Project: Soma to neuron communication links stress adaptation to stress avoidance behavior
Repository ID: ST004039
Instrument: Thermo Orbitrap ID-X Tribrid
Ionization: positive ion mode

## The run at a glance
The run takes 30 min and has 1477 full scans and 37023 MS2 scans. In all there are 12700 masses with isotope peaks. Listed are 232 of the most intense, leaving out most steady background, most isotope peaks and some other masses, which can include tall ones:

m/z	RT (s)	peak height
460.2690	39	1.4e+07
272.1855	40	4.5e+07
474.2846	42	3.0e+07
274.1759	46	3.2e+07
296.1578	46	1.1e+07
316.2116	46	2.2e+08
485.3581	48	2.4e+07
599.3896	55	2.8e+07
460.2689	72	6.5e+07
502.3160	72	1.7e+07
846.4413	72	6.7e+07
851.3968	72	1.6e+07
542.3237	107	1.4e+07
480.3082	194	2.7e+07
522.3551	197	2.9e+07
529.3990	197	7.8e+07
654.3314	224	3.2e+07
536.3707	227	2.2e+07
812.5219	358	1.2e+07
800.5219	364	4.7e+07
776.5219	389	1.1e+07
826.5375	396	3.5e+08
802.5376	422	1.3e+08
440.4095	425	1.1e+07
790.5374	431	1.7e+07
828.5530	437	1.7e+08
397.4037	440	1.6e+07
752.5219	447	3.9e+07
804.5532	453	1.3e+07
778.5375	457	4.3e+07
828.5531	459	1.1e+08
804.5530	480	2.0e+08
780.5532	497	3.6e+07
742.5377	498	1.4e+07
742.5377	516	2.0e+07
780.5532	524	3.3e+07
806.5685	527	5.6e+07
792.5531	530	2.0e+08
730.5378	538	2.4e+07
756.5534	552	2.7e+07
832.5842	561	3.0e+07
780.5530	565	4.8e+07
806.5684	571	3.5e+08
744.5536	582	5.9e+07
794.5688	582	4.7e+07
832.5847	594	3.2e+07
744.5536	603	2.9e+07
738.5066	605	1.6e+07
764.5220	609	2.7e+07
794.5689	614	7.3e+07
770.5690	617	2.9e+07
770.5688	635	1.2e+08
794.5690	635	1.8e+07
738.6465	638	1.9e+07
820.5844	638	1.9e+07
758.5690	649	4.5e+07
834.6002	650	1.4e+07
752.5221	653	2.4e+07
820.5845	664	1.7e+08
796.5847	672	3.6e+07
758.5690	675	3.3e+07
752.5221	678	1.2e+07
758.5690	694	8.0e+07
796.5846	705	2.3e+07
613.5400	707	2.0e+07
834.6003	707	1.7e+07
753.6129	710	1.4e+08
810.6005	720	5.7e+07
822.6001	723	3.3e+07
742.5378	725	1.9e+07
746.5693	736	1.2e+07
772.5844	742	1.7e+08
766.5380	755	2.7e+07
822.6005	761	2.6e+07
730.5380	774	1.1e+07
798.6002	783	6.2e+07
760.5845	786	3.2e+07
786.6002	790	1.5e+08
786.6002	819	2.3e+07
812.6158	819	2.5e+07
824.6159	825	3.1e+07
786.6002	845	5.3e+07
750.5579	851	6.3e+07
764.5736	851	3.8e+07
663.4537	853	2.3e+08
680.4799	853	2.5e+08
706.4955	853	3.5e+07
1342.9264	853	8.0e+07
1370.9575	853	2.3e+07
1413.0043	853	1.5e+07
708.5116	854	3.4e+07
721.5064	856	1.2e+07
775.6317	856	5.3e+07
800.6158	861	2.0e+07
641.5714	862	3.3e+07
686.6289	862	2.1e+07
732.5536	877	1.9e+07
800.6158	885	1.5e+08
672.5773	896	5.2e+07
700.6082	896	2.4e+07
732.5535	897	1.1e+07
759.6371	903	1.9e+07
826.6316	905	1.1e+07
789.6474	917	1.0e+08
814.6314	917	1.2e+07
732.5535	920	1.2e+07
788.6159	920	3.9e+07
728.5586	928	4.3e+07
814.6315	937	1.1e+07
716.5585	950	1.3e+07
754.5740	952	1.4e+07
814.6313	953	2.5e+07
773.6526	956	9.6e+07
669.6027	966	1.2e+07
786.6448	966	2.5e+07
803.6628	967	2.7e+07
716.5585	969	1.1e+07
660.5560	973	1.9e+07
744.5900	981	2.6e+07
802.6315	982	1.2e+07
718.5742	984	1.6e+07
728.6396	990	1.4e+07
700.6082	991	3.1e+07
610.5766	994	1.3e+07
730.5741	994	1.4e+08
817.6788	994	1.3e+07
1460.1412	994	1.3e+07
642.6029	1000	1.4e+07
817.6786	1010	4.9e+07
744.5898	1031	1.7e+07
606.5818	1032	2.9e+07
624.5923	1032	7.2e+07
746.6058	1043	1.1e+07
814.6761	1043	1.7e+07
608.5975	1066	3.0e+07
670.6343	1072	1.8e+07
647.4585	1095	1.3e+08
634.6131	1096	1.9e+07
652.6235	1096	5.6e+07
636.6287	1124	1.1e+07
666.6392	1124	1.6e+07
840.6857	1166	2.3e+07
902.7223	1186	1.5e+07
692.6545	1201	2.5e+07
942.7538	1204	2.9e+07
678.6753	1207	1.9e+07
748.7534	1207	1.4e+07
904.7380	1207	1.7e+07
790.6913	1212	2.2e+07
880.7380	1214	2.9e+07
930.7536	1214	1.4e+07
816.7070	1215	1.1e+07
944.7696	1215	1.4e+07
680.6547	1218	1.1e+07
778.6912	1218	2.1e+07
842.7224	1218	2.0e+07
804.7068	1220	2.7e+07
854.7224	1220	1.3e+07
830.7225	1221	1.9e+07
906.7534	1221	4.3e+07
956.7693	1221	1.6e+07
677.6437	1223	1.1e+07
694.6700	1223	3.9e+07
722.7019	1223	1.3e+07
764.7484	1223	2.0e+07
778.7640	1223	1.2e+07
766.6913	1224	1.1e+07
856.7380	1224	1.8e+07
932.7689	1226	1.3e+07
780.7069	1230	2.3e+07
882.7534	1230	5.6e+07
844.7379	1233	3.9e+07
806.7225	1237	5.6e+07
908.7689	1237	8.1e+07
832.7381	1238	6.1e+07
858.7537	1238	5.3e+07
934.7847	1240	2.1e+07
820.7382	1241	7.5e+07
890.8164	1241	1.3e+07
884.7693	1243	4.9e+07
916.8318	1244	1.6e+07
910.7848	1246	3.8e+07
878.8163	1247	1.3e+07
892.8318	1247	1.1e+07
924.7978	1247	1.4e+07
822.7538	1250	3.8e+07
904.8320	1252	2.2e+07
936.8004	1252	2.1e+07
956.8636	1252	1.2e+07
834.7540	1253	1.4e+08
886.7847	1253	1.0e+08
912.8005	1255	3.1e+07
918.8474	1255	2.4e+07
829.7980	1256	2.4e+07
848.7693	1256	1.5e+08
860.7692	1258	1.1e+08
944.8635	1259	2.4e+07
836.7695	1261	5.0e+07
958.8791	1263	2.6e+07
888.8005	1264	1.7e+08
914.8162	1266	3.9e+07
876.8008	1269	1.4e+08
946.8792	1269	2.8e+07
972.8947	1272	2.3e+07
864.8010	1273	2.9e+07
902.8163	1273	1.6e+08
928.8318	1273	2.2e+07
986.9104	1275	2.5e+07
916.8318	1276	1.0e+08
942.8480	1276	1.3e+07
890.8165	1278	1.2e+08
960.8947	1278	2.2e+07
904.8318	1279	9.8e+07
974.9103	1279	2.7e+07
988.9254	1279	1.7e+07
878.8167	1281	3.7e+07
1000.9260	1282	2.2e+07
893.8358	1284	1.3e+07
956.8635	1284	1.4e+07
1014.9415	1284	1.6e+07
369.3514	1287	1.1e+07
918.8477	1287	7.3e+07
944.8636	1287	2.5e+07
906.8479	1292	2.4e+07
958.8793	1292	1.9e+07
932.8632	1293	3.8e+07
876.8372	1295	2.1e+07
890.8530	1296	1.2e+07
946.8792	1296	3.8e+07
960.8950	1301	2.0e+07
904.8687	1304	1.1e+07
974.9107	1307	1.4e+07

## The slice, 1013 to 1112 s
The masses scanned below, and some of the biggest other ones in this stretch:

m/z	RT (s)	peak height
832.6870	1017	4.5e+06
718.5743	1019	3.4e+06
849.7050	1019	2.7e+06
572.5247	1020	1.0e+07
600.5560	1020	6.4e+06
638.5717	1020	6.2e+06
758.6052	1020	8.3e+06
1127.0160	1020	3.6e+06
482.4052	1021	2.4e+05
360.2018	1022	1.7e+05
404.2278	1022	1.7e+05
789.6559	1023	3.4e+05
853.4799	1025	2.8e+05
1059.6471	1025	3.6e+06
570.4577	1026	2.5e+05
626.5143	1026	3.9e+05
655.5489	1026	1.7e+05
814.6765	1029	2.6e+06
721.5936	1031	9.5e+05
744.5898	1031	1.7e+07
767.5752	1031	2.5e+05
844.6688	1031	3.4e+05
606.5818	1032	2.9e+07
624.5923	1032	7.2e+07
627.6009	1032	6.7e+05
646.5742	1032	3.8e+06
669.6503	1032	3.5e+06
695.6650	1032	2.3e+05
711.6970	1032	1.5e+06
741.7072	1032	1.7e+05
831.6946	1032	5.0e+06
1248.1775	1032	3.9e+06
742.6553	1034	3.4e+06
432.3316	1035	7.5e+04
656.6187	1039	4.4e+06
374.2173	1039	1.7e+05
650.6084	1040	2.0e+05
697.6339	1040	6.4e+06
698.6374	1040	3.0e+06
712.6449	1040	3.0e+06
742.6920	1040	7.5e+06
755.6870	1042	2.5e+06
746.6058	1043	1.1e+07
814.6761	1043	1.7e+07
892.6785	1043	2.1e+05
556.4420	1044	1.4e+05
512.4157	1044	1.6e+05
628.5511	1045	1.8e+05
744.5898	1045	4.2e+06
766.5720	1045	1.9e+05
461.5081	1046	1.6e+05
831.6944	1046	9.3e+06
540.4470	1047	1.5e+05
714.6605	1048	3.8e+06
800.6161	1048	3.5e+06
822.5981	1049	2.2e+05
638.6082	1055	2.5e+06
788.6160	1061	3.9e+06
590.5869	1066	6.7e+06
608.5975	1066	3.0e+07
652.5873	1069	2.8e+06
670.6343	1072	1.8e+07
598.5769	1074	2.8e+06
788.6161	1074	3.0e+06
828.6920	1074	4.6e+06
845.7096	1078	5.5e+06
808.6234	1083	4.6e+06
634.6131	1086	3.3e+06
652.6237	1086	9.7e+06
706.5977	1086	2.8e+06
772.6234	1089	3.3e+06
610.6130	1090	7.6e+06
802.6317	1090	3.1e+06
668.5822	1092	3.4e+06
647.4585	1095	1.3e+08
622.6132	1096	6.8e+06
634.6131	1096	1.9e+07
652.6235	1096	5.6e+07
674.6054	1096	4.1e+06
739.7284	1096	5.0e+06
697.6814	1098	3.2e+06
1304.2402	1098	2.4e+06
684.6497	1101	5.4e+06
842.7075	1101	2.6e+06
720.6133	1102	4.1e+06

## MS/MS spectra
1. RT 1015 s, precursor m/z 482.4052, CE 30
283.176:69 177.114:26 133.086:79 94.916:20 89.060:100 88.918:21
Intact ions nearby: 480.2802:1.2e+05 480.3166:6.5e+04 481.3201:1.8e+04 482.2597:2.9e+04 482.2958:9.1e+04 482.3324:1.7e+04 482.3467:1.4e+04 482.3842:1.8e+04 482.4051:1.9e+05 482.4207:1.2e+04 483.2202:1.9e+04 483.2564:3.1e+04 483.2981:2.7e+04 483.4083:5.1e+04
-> Ion formula C25H56NO7+; adduct and structure open. Likely class: Organooxygen compounds.

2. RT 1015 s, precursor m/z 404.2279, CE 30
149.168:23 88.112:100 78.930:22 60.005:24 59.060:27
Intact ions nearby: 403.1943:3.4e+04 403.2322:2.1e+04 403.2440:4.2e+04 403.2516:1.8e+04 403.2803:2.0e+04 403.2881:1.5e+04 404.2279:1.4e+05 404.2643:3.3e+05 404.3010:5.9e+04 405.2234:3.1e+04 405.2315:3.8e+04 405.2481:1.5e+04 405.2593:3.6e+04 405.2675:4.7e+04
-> Low-mass fragments fit 88.112 C5H14N+, 59.060 C2H7N2+. No confident formula. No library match. The spectrum may be mixed.

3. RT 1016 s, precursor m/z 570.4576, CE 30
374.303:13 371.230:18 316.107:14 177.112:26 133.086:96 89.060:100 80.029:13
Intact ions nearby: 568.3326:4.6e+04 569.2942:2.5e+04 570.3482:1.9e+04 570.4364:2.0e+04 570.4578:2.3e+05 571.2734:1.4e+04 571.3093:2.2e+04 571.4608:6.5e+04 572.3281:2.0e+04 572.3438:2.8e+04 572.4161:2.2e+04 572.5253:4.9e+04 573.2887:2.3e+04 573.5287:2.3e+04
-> Ion C29H64NO9+, likely [M+NH4]+ of C29H60O9; structure open. Likely class: Organooxygen compounds.
Assigned peaks: 89.060 C4H9O2+; 133.086 C6H13O3+; 177.112 C8H17O4+
Possible structures for C29H60O9 [M+NH4]+ (probability): CCCCCCCCCCCC(C)OCCOCCOCCOCCOCCOCCOCCOCCO 26%; CCCCCCCCCCCCCOCCOCCOCCOCCOCCOCCOCCOCCO 14%; CCCCCCCCCCC(CC)OCCOCCOCCOCCOCCOCCOCCOCCO (in silico) 4%; CCCCCCC(CCCCCC)OCCOCCOCCOCCOCCOCCOCCOCCO (in silico) 3%; other 53%

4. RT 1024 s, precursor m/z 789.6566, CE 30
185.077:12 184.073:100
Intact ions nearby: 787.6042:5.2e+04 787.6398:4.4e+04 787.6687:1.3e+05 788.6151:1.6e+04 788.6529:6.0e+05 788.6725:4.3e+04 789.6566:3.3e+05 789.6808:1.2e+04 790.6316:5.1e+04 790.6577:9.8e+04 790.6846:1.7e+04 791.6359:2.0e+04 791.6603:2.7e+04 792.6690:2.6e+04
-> A weak lead: PC O-37:1, C45H90NO7P, [M+H]+. The selected precursor is its M+1 isotope peak.

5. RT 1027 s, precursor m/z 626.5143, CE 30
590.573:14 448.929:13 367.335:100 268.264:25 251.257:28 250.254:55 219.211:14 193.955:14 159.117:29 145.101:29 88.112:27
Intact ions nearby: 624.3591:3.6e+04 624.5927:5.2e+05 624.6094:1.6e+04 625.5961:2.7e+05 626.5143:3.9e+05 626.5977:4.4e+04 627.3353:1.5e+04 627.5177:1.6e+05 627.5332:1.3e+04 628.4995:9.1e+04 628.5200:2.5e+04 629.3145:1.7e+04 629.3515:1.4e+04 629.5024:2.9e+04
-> Low-mass fragments fit 159.117 C12H15+, 145.101 C11H13+, 88.112 C5H14N+. No confident formula. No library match.

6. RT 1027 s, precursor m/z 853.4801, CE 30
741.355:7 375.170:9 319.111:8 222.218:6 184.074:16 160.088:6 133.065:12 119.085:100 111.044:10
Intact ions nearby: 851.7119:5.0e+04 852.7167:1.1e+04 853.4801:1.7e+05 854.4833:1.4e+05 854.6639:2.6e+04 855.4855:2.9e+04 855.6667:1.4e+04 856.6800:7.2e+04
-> Low-mass fragments fit 119.085 C9H11+, 111.044 C6H7O2+. No confident formula. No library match.

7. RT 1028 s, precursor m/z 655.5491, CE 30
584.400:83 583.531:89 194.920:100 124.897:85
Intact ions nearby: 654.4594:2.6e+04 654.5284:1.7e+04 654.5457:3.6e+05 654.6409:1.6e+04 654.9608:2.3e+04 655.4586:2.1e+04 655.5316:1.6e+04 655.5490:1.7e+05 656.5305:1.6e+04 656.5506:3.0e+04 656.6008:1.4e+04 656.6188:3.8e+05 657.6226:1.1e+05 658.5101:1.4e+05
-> Likely inorganic or metal-containing ion.

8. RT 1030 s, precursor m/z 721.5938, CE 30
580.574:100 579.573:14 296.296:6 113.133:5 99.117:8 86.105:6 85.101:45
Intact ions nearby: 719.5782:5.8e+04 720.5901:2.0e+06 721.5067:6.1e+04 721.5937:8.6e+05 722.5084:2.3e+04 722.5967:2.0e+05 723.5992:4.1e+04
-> Ion formula C40H83NO7P+; adduct and structure open. The selected precursor is its M+1 isotope peak.

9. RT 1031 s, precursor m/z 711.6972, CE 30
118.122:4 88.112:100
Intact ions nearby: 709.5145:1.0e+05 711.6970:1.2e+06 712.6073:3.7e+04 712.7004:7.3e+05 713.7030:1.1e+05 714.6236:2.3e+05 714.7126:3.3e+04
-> Ranked ion formulas (unconfirmed): C44H91N2O4+ 0.85. Assuming C44H91N2O4+: fragments: 118.122 C6H16NO+, 88.112 C5H14N+. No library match.

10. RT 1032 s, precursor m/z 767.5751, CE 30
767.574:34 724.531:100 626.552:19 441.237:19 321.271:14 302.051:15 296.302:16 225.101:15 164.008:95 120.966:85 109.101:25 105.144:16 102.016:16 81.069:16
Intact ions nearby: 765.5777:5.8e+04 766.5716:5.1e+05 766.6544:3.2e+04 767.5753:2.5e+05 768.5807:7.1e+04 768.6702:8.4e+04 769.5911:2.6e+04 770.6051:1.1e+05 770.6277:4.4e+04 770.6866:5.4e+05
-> Ion formula probably C42H82NNaO7P+. The selected precursor is its M+1 isotope peak.

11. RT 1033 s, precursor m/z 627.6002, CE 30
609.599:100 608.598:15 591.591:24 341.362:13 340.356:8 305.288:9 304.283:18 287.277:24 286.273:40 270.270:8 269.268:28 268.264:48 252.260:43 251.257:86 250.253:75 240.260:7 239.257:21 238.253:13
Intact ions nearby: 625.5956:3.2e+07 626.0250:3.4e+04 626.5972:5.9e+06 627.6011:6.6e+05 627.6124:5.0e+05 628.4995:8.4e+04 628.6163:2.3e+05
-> No confident formula. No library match.

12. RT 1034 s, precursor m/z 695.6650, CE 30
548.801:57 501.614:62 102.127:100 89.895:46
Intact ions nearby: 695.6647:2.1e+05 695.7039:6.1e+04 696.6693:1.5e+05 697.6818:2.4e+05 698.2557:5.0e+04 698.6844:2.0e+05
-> Likely inorganic or metal-containing ion.

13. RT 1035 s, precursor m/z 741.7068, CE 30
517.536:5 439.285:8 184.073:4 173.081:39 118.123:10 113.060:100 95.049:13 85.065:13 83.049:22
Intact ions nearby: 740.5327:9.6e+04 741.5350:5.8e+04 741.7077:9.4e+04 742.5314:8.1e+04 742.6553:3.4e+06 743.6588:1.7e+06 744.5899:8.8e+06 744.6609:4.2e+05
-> Ranked ion formulas (unconfirmed): C45H93N2O5+ 0.88. Assuming C45H93N2O5+: fragment formulas: 173.081 C8H13O4+, 118.123 C6H16NO+, 113.060 C6H9O2+, 95.049 C6H7O+, 85.065 C5H9O+, 83.049 C5H7O+. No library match.

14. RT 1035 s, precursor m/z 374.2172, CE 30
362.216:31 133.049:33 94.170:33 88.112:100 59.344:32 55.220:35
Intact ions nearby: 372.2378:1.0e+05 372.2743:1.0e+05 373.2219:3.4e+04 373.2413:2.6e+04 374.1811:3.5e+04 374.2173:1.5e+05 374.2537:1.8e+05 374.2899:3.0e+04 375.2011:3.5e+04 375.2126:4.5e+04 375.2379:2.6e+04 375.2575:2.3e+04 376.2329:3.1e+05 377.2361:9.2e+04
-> Ion formula probably C18H32NO7+. The spectrum may be mixed.
Assigned peaks: 88.112 C5H14N+; 133.049 C5H9O4+

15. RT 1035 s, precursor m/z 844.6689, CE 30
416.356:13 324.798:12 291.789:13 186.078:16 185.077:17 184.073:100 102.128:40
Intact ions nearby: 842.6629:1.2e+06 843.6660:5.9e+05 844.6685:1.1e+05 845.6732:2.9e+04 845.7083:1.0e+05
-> Likely the lipid PC 40:2 (C48H92NO8P, [M+H]+). The selected precursor is its M+2 isotope peak.

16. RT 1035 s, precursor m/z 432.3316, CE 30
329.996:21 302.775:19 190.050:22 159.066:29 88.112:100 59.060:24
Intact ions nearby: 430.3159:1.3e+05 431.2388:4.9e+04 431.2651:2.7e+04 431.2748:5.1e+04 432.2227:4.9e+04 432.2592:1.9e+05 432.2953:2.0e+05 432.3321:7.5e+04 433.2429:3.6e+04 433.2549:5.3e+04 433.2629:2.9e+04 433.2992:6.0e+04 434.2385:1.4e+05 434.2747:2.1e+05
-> Low-mass fragments fit 88.112 C5H14N+, 59.060 C2H7N2+. No confident formula. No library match. The spectrum may be mixed.

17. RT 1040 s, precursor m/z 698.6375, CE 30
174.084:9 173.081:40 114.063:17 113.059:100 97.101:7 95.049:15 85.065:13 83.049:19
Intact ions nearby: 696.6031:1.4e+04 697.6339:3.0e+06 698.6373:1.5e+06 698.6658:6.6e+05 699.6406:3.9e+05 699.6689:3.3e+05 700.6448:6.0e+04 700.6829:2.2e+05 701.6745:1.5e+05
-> Low-mass fragments fit 173.081 C8H13O4+, 113.059 C6H9O2+, 97.101 C7H13+, 95.049 C6H7O+, 85.065 C5H9O+, 83.049 C5H7O+. No confident formula. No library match.

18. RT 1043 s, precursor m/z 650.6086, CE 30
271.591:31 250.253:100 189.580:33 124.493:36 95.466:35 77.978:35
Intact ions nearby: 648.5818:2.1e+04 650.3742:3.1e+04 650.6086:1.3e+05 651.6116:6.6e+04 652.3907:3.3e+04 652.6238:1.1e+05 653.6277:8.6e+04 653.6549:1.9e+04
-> Ion formula C41H80NO4+; adduct and structure open. A better scan would help confirm this. Much of the strong signal is not assigned to this ion.

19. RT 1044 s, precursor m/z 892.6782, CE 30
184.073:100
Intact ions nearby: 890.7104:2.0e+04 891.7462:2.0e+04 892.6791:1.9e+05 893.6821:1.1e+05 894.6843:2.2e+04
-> Ion C52H95NO8P+, likely [M+H]+ of C52H94NO8P; structure open. Likely class: Glycerophospholipids.
Assigned peaks: 184.073 C5H15NO4P+

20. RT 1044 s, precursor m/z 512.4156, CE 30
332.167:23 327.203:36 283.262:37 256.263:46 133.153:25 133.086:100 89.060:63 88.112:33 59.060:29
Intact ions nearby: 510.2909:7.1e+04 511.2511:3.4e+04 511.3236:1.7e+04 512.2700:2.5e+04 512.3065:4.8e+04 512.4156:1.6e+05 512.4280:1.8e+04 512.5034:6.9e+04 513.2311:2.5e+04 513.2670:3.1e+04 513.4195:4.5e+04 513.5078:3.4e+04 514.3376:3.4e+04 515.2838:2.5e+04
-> Ion formula probably C26H58NO8+. Likely class: Organooxygen compounds.
Assigned peaks: 89.060 C4H9O2+; 133.086 C6H13O3+; 256.263 C16H34NO+

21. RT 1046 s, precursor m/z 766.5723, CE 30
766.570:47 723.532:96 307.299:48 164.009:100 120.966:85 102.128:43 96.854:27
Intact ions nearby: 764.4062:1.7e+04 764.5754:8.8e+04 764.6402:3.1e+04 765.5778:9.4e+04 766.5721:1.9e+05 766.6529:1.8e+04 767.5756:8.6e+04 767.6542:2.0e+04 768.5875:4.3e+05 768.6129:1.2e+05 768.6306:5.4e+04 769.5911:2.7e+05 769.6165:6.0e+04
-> Ion formula probably C42H82NNaO7P+. A better scan would help confirm this.

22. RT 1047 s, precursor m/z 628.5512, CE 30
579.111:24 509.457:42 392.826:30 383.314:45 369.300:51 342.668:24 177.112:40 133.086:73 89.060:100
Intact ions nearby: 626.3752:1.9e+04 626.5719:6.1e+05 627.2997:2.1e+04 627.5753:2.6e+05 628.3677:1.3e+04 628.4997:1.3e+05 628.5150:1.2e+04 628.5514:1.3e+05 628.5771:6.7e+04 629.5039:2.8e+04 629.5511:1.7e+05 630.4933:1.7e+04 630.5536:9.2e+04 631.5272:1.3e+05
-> Low-mass fragments fit 133.086 C6H13O3+, 89.060 C4H9O2+. Possible markers: 133.086 (polyethylene glycol unit), 89.060 (polyethylene glycol unit). No confident formula. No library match. The spectrum may be mixed.

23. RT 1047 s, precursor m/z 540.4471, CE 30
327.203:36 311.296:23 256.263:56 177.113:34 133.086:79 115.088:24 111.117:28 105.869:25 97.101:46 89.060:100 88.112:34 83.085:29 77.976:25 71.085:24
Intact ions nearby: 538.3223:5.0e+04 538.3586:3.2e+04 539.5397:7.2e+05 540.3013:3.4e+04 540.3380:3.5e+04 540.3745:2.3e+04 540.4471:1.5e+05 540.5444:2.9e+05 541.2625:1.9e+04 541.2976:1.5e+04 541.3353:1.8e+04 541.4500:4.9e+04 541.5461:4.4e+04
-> Ion formula probably C28H62NO8+. The spectrum may be mixed.
Assigned peaks: 71.085 C5H11+; 83.085 C6H11+; 97.101 C7H13+; 111.117 C8H15+; 256.263 C16H34NO+

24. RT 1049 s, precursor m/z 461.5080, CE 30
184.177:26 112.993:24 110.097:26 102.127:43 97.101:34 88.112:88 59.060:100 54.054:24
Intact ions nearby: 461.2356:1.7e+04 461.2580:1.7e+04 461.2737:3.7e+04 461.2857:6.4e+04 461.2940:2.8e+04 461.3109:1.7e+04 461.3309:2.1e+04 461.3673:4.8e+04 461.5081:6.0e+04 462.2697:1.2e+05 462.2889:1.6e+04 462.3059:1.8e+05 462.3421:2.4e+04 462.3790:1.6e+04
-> Low-mass fragments fit 102.127 C6H16N+, 97.101 C7H13+, 88.112 C5H14N+, 59.060 C2H7N2+. No confident formula. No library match. The spectrum may be mixed.

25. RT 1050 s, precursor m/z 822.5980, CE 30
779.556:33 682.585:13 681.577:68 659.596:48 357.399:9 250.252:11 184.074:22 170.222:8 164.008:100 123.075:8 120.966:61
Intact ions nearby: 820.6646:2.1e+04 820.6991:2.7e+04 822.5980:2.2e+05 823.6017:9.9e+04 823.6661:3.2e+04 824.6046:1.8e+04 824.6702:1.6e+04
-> Ion formula probably C45H86NNaO8P+. Likely class: Glycerophospholipids.
Assigned peaks: 164.008 C2H8NNaO4P+; 250.252 C17H32N+; 659.596 C43H79O4+; 681.577 C43H78NaO4+; 682.585 C39H82NNaO4P+; 779.556 C43H81NaO8P+ (loss of C2H5N)

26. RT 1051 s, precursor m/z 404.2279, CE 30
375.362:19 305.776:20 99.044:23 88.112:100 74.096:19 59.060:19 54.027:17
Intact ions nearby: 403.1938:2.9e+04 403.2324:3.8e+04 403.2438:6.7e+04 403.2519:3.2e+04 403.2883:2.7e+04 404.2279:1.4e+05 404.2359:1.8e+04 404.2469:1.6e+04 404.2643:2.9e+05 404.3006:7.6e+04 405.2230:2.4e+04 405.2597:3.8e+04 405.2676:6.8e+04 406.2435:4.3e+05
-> Low-mass fragments fit 99.044 C5H7O2+, 88.112 C5H14N+, 74.096 C4H12N+, 59.060 C2H7N2+. No confident formula. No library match. The spectrum may be mixed.

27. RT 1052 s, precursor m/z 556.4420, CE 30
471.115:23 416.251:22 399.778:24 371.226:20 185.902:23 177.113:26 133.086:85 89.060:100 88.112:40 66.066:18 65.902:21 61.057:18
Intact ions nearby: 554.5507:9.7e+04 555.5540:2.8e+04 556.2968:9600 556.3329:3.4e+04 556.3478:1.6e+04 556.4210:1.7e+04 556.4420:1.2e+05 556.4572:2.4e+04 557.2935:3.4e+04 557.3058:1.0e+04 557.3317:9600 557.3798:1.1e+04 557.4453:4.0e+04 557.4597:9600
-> Ion formula C28H62NO9+; adduct and structure open. A better scan would help confirm this.
Assigned peaks: 89.060 C4H9O2+; 133.086 C6H13O3+; 371.226 C16H35O9+

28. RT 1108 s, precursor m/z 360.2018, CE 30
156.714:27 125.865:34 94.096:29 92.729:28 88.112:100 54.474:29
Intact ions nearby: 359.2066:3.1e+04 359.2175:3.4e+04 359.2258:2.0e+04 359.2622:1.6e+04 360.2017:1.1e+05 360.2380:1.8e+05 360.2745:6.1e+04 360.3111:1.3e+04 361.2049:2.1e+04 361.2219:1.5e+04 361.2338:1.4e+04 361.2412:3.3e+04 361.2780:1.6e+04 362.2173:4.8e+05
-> Ion formula probably C17H30NO7+. This ion alone may not settle the call. Much of the strong signal is not assigned to this ion. The spectrum may be mixed.

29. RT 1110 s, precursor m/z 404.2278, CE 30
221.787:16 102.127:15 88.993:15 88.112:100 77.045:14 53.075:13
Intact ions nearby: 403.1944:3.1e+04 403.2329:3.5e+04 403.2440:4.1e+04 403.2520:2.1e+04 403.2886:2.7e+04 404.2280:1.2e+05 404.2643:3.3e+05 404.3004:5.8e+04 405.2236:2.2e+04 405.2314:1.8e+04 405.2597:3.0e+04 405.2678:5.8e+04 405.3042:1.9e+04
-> Low-mass fragments fit 102.127 C6H16N+, 88.112 C5H14N+. No confident formula. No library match. The spectrum may be mixed.

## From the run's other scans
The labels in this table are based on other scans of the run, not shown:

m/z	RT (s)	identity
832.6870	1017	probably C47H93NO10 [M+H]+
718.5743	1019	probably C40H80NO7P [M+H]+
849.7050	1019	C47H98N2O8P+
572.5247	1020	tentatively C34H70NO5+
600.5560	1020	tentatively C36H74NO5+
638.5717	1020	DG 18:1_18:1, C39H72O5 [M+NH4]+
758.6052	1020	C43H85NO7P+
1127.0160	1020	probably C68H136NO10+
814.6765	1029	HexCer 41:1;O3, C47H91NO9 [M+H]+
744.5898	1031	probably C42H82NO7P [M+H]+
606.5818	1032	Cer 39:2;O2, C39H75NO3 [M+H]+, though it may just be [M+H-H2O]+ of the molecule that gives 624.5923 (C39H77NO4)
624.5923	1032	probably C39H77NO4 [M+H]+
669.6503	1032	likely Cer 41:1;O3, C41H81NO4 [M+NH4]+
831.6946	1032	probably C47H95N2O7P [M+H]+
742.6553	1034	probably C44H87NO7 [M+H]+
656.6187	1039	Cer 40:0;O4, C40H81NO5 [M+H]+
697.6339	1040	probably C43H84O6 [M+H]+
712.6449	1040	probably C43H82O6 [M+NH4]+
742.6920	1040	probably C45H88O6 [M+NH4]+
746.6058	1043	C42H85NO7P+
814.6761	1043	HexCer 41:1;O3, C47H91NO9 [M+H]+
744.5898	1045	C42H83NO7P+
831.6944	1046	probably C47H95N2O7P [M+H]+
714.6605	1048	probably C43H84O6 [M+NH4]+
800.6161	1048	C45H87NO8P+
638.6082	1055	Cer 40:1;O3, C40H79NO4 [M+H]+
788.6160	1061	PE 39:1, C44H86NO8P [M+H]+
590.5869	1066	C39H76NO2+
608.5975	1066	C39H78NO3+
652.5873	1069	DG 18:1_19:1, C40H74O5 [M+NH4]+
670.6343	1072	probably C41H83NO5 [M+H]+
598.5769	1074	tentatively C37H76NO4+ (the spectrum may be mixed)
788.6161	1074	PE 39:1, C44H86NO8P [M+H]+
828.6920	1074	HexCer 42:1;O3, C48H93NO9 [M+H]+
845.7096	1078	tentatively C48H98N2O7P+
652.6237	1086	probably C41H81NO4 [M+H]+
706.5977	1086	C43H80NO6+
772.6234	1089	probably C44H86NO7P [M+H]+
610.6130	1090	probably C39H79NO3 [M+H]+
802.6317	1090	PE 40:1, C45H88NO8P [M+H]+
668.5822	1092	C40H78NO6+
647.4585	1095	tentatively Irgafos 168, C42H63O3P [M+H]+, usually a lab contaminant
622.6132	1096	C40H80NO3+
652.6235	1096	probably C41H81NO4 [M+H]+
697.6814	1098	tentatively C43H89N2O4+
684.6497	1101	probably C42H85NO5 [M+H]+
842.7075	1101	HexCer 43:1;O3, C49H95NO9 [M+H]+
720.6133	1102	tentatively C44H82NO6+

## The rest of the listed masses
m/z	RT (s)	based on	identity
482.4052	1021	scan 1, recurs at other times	C25H56NO7+ (perhaps background, or a peak's tail)
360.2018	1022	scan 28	tentatively C17H30NO7+ (the spectrum may be mixed)
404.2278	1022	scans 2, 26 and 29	unknown
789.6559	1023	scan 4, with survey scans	probably an isotope peak of 788.6528
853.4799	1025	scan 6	unknown
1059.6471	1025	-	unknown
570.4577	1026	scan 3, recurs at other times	probably C29H60O9 [M+NH4]+ (perhaps background, or a peak's tail)
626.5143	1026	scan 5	unknown
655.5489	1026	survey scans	probably an isotope peak of 654.5455
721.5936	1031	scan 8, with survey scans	probably an isotope peak of 720.5900
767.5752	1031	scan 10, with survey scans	probably an isotope peak of 766.5715
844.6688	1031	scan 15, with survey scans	probably an isotope peak of 842.6628
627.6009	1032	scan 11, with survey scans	probably an isotope peak of 624.5923
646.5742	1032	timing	probably [M+Na]+ of the molecule that gives 624.5923 (C39H77NO4)
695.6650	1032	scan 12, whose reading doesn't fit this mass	unknown
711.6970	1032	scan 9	unknown
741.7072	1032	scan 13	unknown
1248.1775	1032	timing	probably [2M+H]+ of the molecule that gives 624.5923 (C39H77NO4)
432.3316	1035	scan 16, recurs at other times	unknown (perhaps background, or a peak's tail)
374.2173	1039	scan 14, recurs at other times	tentatively C18H32NO7+ (the spectrum may be mixed) (perhaps background, or a peak's tail)
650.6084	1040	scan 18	probably C41H80NO4+ (the spectrum may be mixed)
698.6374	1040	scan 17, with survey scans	probably an isotope peak of 697.6339
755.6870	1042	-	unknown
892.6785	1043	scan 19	probably C52H94NO8P [M+H]+
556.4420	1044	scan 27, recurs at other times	probably C28H62NO9+ (perhaps background, or a peak's tail)
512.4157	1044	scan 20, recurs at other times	tentatively C26H58NO8+ (perhaps background, or a peak's tail)
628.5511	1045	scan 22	unknown
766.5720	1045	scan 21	tentatively C42H82NNaO7P+
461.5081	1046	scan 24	unknown
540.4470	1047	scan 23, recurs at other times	tentatively C28H62NO8+ (the spectrum may be mixed) (perhaps background, or a peak's tail)
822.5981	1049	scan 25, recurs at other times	tentatively C45H86NNaO8P+ (perhaps background, or a peak's tail)
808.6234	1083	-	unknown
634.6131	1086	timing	probably [M+H-H2O]+ of the molecule that gives 652.6237 (C41H81NO4)
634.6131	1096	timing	probably [M+H-H2O]+ of the molecule that gives 652.6235 (C41H81NO4)
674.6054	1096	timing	probably [M+Na]+ of the molecule that gives 652.6235 (C41H81NO4)
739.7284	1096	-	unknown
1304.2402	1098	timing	probably [2M+H]+ of the molecule that gives 652.6235 (C41H81NO4)

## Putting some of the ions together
- At 1032 s, 3 masses probably come from one molecule, C39H77NO4: 624.5923 [M+H]+, 646.5742 [M+Na]+ and 1248.1775 [2M+H]+.
- At 1086 s, 2 masses probably come from one molecule, C41H81NO4: 652.6237 [M+H]+ and 634.6131 [M+H-H2O]+.
- At 1096 s, 4 masses probably come from one molecule, C41H81NO4: 652.6235 [M+H]+, 674.6054 [M+Na]+, 634.6131 [M+H-H2O]+ and 1304.2402 [2M+H]+.